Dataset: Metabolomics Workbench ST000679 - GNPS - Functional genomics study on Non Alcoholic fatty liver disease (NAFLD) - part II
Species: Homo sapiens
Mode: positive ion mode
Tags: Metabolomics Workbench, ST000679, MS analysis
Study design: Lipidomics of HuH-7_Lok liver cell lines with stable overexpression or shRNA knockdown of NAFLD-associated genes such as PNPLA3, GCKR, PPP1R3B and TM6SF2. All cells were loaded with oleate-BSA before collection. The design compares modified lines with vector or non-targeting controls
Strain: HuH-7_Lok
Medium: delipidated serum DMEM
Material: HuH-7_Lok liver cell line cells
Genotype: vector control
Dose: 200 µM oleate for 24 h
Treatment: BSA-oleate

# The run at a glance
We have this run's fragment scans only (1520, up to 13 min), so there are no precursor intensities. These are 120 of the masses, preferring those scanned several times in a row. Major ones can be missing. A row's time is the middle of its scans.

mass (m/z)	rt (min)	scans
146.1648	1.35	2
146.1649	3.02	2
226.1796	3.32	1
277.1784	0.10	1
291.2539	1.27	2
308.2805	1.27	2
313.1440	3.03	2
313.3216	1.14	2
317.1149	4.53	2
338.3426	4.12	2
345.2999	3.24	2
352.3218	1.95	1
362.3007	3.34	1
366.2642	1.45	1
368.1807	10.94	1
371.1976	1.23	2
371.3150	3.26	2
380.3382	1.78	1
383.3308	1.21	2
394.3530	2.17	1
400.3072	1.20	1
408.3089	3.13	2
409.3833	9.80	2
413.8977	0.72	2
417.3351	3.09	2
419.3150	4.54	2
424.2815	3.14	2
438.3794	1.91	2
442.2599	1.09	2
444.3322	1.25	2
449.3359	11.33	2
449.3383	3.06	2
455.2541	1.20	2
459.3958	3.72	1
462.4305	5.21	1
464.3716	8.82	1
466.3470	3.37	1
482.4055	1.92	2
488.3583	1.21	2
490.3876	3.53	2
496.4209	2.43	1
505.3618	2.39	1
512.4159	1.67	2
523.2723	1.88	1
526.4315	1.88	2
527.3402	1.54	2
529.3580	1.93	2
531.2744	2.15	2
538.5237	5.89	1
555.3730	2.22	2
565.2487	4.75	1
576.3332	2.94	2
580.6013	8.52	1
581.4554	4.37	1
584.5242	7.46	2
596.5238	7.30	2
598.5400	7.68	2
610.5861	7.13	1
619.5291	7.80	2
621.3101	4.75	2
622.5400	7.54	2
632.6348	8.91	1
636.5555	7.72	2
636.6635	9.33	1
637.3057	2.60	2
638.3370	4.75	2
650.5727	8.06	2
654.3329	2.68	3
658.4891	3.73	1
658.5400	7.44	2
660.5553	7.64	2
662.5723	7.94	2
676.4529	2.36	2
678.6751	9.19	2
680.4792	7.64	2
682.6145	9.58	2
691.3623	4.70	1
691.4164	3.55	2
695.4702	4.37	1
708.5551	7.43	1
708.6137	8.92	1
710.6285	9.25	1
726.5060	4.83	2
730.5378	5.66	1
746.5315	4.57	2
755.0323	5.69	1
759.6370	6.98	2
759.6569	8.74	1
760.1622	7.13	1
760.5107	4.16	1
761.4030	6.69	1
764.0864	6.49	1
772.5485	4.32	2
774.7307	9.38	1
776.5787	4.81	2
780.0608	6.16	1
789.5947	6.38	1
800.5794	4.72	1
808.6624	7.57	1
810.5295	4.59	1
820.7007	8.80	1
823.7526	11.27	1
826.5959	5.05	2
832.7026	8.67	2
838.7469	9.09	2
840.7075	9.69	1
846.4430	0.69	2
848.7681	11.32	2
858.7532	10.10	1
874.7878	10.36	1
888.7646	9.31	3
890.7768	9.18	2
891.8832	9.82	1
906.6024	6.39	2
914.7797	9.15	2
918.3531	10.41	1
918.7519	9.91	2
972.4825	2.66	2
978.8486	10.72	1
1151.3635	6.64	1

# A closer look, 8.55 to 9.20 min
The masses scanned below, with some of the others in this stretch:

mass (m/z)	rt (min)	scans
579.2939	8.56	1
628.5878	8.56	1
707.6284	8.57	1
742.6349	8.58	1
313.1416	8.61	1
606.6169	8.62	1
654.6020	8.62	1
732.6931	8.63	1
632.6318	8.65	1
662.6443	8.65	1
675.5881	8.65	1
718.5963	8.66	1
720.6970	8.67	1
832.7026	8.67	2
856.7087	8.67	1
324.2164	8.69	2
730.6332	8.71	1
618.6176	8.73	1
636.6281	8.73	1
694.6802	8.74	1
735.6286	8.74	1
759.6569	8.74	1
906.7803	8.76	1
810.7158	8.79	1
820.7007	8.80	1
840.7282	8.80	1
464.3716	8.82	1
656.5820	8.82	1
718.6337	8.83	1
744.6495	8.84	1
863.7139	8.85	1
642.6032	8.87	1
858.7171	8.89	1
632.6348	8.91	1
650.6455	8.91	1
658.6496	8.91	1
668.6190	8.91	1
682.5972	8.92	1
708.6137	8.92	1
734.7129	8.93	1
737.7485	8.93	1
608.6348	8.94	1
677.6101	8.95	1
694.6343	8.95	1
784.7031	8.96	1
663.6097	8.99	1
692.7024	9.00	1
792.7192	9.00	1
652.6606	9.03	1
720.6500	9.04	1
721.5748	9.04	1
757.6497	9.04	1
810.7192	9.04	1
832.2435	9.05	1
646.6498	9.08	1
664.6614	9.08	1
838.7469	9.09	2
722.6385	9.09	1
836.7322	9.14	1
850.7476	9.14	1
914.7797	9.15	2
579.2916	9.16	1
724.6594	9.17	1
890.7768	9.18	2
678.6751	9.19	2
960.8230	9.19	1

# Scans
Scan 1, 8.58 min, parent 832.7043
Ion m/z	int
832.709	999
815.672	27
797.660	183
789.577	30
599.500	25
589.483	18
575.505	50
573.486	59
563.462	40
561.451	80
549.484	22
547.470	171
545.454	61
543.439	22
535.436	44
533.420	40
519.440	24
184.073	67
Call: No confident formula. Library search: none. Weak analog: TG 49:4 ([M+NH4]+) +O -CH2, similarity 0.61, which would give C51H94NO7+.

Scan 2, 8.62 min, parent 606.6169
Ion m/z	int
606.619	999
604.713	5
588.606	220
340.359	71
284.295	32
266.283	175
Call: Ion formula C40H80NO2+; adduct and structure open. Likely class: Sphingolipids.

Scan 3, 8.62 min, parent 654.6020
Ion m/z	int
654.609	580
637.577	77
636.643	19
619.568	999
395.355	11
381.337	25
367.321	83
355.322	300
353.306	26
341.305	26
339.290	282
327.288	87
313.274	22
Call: [M+NH4]+ of DG 18:1_19:0, C40H76O5 (rule-based lipid annotation).

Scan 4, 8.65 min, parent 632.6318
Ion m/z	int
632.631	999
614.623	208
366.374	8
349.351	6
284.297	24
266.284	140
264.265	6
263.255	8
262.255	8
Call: Assigned ions: 614.623 C42H80NO+, 266.284 C18H36N+. Ion formula C42H82NO2+; adduct and structure open.

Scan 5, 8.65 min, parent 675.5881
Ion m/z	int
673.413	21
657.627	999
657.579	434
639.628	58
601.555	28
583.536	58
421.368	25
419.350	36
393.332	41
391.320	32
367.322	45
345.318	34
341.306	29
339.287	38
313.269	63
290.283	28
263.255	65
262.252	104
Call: Mass differences fit H2O to 657.579. Assigned product ions: 657.579 C43H77O4+, 367.322 C23H43O3+. Ion formula C43H79O5+; adduct and structure open.

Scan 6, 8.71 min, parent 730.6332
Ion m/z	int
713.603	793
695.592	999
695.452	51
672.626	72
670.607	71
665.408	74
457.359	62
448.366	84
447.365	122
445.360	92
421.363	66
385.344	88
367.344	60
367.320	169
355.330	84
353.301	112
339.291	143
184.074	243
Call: Ion formula probably C44H85NNaO5+. Another ion of the same compound would help confirm this.

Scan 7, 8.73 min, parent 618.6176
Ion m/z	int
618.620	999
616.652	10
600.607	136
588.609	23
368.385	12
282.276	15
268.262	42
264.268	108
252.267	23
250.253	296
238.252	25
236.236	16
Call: Assigned ions: 600.607 C41H78NO+, 250.253 C17H32N+. Ion formula C41H80NO2+; adduct and structure open. Likely class: Sphingolipids.

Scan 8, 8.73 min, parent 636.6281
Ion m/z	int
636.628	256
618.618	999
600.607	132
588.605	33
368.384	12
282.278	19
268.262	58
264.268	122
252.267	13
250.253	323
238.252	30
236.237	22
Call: Mass differences fit H2O to 618.618, 2 H2O to 600.607. Assigned product ions: 618.618 C41H80NO2+, 600.607 C41H78NO+, 264.268 C18H34N+, 250.253 C17H32N+. Tentatively the lipid Cer 41:1;O2 (C41H81NO3, [M+H]+).

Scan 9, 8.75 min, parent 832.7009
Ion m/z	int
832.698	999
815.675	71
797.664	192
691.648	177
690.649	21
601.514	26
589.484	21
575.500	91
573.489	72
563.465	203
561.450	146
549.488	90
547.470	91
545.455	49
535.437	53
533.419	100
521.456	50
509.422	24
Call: Mass differences fit NH3 to 815.675, H2O + NH3 to 797.664. Peaks explained: 797.664 C51H89O6+, 575.500 C37H67O4+, 563.465 C35H63O5+, 561.450 C35H61O5+, 547.470 C35H63O4+, 533.419 C33H57O5+. Ion formula probably C51H94NO7+.

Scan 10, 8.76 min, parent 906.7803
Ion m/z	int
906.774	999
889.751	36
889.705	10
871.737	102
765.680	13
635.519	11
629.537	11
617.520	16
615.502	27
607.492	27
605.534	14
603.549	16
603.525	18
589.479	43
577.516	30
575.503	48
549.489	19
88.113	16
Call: Mass differences fit NH3 to 889.751. Ion formula probably C55H104NO8+. The call may need more than this one scan.

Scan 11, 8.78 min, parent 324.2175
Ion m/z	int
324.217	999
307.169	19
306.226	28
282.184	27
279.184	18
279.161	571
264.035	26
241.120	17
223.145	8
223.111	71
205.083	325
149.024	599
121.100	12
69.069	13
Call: Mass differences fit C2H7N to 279.161. Ion formula C18H30NO4+; adduct and structure open. This scan alone may not settle the call.

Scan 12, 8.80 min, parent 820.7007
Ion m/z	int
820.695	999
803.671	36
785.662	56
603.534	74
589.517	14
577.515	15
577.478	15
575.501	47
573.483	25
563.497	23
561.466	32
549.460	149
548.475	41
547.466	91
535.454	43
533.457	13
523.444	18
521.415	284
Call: Mass differences fit NH3 to 803.671, H2O + NH3 to 785.662. No confident formula. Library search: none.

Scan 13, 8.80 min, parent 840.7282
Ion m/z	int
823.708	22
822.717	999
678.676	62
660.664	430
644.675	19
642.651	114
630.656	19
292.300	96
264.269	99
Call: Assigned ions: 822.717 C50H96NO7+, 678.676 C44H88NO3+, 660.664 C44H86NO2+, 642.651 C44H84NO+, 292.300 C20H38N+, 264.269 C18H34N+. Ion C50H98NO8+, likely [M+H]+ of C50H97NO8; structure open. Likely class: Sphingolipids.

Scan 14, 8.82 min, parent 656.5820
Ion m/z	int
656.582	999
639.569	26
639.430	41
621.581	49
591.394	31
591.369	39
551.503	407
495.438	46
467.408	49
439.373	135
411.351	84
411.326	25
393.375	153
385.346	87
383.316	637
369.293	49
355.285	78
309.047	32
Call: Peaks explained: 551.503 C35H67O4+, 393.375 C26H49O2+, 383.316 C23H43O4+, 355.285 C21H39O4+. Lipid: TG 36:0 (C39H74O6, [M+NH4]+). Only the total of carbons and double bonds is known.

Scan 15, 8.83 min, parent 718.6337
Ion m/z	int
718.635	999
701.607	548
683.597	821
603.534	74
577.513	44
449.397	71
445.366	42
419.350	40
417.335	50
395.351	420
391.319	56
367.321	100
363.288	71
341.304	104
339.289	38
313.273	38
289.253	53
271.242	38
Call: Assigned product ions: 701.607 C45H81O5+, 683.597 C45H79O4+, 603.534 C39H71O4+, 395.351 C25H47O3+, 367.321 C23H43O3+, 341.304 C21H41O3+. [M+NH4]+ of DG 42:4, C45H80O5 (rule-based lipid annotation). Only the total of carbons and double bonds is known.

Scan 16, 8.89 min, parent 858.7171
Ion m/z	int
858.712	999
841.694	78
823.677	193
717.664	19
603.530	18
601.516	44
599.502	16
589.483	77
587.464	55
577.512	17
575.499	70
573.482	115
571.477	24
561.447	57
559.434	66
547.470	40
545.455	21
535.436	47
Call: Mass differences fit NH3 to 841.694, H2O + NH3 to 823.677. Ion formula probably C51H97NNaO7+. Another ion of the same compound would help confirm this.

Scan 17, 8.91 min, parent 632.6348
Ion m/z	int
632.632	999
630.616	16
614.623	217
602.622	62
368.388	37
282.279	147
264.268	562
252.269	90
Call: Peaks explained: 614.623 C42H80NO+, 602.622 C41H80NO+, 368.388 C24H50NO+, 282.279 C18H36NO+, 264.268 C18H34N+, 252.269 C17H34N+. Ion formula C42H82NO2+; adduct and structure open. Likely class: Sphingolipids.

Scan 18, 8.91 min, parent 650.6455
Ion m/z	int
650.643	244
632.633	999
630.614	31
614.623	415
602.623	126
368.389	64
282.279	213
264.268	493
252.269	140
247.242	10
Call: Fragment formulas: 632.633 C42H82NO2+, 264.268 C18H34N+. Level 3: Cer 18:1;O2/24:0 | C42H83NO3 | [M+H]+. Double-bond positions are not determined.

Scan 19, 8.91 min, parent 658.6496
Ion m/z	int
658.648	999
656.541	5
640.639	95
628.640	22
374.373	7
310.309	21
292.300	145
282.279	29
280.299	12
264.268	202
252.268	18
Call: Peaks explained: 640.639 C44H82NO+, 292.300 C20H38N+, 264.268 C18H34N+. [M+H-H2O]+ of Cer 44:2;O2, C44H85NO3 (rule-based lipid annotation). Only the total of carbons and double bonds is known.

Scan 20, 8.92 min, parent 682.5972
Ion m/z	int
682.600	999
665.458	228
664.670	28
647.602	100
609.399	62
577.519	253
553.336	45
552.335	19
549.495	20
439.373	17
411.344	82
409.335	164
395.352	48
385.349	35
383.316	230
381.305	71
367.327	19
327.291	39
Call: Fragment formulas: 577.519 C37H69O4+, 383.316 C23H43O4+. Lipid: TG 38:1 (C41H76O6, [M+NH4]+). Only the total of carbons and double bonds is known.

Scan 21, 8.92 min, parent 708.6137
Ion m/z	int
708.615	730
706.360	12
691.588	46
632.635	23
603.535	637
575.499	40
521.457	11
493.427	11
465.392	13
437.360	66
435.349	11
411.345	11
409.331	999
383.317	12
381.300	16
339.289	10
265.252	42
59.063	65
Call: Fragments: 603.535 C39H71O4+, 437.360 C27H49O4+, 409.331 C25H45O4+. Lipid: TG 40:2 (C43H78O6, [M+NH4]+). Sum composition; the individual chains are not resolved.

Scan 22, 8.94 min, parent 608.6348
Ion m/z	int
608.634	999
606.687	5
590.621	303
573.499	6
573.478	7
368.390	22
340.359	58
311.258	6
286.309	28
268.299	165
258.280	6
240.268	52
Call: Assigned ions: 590.621 C40H80NO+, 340.359 C22H46NO+, 268.299 C18H38N+, 240.268 C16H34N+. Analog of Cer 40:0;O2; mass difference -15.9949, -O. Likely C40H81NO2, observed as [M+H]+. Most simply one oxygen fewer (a deoxy form), position undetermined. The formula is firmer than the structure.

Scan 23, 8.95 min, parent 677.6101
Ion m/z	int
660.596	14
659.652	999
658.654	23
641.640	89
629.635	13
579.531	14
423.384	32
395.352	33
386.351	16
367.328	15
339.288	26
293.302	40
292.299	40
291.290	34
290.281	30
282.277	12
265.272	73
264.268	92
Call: Ion formula probably C43H81O5+. Some main peaks are unassigned, so the spectrum may be mixed.

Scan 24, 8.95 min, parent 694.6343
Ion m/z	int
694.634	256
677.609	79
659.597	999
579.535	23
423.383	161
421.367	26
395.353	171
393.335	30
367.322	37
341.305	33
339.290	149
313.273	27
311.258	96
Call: Fragment formulas: 659.597 C43H79O4+, 423.383 C27H51O3+, 395.353 C25H47O3+, 339.290 C21H39O3+. Ion C43H84NO5+, likely [M+NH4]+ of C43H80O5; structure open. Likely class: Glycerolipids.

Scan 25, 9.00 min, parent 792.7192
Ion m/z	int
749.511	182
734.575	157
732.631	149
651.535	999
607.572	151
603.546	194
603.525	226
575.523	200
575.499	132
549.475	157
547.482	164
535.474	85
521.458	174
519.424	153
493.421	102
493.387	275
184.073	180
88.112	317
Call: By mass alone: 88.112 C5H14N+. No confident formula. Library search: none.

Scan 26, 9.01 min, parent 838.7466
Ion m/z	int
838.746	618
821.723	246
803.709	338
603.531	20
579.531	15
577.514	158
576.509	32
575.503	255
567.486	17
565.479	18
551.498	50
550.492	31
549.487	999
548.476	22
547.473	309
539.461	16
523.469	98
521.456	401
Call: Mass differences fit NH3 to 821.723, H2O + NH3 to 803.709. Assigned product ions: 821.723 C51H97O7+, 803.709 C51H95O6+, 549.487 C35H65O4+, 523.469 C33H63O4+, 521.456 C33H61O4+. Ion C51H100NO7+, likely [M+NH4]+ of C51H96O7; structure open. Likely class: Glycerolipids.

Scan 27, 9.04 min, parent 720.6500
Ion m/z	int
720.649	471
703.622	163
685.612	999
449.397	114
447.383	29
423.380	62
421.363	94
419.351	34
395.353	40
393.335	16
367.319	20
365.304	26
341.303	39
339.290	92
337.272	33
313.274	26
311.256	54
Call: Mass differences fit NH3 to 703.622, H2O + NH3 to 685.612. Assigned product ions: 703.622 C45H83O5+, 685.612 C45H81O4+. Ion formula probably C45H86NO5+.

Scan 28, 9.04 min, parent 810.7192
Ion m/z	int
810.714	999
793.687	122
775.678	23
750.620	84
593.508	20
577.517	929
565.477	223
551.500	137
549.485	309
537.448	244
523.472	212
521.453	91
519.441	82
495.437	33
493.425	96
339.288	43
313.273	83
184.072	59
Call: Assigned product ions: 577.517 C37H69O4+, 551.500 C35H67O4+, 549.485 C35H65O4+, 523.472 C33H63O4+. Ion C49H96NO7+, likely [M+NH4]+ of C49H92O7; structure open.

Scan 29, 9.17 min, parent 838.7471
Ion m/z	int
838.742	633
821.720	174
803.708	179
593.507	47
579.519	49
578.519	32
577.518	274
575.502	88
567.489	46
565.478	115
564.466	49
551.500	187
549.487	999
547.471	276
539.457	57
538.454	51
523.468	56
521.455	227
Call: Mass differences fit NH3 to 821.720, H2O + NH3 to 803.708. No confident formula. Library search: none. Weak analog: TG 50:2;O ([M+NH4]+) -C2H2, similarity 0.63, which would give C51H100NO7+.

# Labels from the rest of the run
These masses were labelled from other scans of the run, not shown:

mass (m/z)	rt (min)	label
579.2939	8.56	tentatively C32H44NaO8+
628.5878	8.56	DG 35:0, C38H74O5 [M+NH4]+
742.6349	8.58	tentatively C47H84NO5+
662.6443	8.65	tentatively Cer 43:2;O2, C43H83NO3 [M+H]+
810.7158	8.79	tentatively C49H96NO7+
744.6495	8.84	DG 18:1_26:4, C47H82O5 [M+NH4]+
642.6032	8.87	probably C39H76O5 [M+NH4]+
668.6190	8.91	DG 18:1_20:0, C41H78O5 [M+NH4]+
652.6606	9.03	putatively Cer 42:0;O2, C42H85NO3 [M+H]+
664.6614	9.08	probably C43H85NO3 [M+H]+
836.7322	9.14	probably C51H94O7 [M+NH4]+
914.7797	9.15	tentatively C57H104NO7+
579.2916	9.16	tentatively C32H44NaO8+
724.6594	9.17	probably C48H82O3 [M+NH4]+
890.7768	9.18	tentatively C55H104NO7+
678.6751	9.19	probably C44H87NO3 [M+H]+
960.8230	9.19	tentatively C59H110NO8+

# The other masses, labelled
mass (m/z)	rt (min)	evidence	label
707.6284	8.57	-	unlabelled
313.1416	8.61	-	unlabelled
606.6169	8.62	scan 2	C40H80NO2+
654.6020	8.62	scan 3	DG 18:1_19:0, C40H76O5 [M+NH4]+
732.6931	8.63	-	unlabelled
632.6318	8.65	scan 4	C42H82NO2+
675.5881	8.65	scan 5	probably C43H79O5+
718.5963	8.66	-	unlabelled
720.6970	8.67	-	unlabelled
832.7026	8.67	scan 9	tentatively C51H94NO7+
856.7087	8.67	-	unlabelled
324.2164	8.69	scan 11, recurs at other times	probably C18H30NO4+ (perhaps background, or a peak's tail)
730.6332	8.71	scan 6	tentatively C44H85NNaO5+
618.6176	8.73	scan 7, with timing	probably [M+H-H2O]+ of the molecule that gives 636.6281 (tentatively Cer 41:1;O2)
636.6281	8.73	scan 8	tentatively Cer 41:1;O2, C41H81NO3 [M+H]+
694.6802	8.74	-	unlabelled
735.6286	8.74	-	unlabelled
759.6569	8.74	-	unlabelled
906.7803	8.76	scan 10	tentatively C55H104NO8+
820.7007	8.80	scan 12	unlabelled
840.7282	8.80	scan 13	probably C50H97NO8 [M+H]+
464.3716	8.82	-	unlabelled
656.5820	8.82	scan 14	TG 36:0, C39H74O6 [M+NH4]+
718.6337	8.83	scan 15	DG 42:4, C45H80O5 [M+NH4]+
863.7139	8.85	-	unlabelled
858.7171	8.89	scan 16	tentatively C51H97NNaO7+
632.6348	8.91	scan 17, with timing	probably [M+H-H2O]+ of the molecule that gives 650.6455 (Cer 18:1;O2/24:0)
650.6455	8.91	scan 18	Cer 18:1;O2/24:0, C42H83NO3 [M+H]+
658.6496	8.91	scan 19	Cer 44:2;O2, C44H85NO3 [M+H-H2O]+
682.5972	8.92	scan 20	TG 38:1, C41H76O6 [M+NH4]+
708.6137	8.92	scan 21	TG 40:2, C43H78O6 [M+NH4]+
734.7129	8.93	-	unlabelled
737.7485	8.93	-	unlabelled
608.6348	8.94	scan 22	probably C40H81NO2 [M+H]+
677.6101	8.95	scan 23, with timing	probably [M+H]+ of the molecule that gives 694.6343 (C43H80O5)
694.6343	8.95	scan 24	probably C43H80O5 [M+NH4]+
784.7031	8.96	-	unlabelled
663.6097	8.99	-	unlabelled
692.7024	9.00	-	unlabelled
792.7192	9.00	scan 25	unlabelled
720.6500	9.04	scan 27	tentatively C45H86NO5+
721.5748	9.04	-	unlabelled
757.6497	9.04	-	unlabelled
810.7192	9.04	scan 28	probably C49H92O7 [M+NH4]+
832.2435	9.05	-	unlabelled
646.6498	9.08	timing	probably [M+H-H2O]+ of the molecule that gives 664.6614 (C43H85NO3)
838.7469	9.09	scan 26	probably C51H96O7 [M+NH4]+
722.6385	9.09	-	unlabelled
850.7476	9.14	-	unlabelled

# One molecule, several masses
- At 8.73 min, 2 masses probably come from one molecule, tentatively Cer 41:1;O2 (C41H81NO3): 636.6281 [M+H]+ and 618.6176 [M+H-H2O]+.
- At 8.91 min, 2 masses probably come from one molecule, Cer 18:1;O2/24:0 (C42H83NO3): 650.6455 [M+H]+ and 632.6348 [M+H-H2O]+.
- At 8.95 min, 2 masses probably come from one molecule, C43H80O5: 694.6343 [M+NH4]+ and 677.6101 [M+H]+.
- At 9.08 min, 2 masses probably come from one molecule, C43H85NO3: 664.6614 [M+H]+ and 646.6498 [M+H-H2O]+.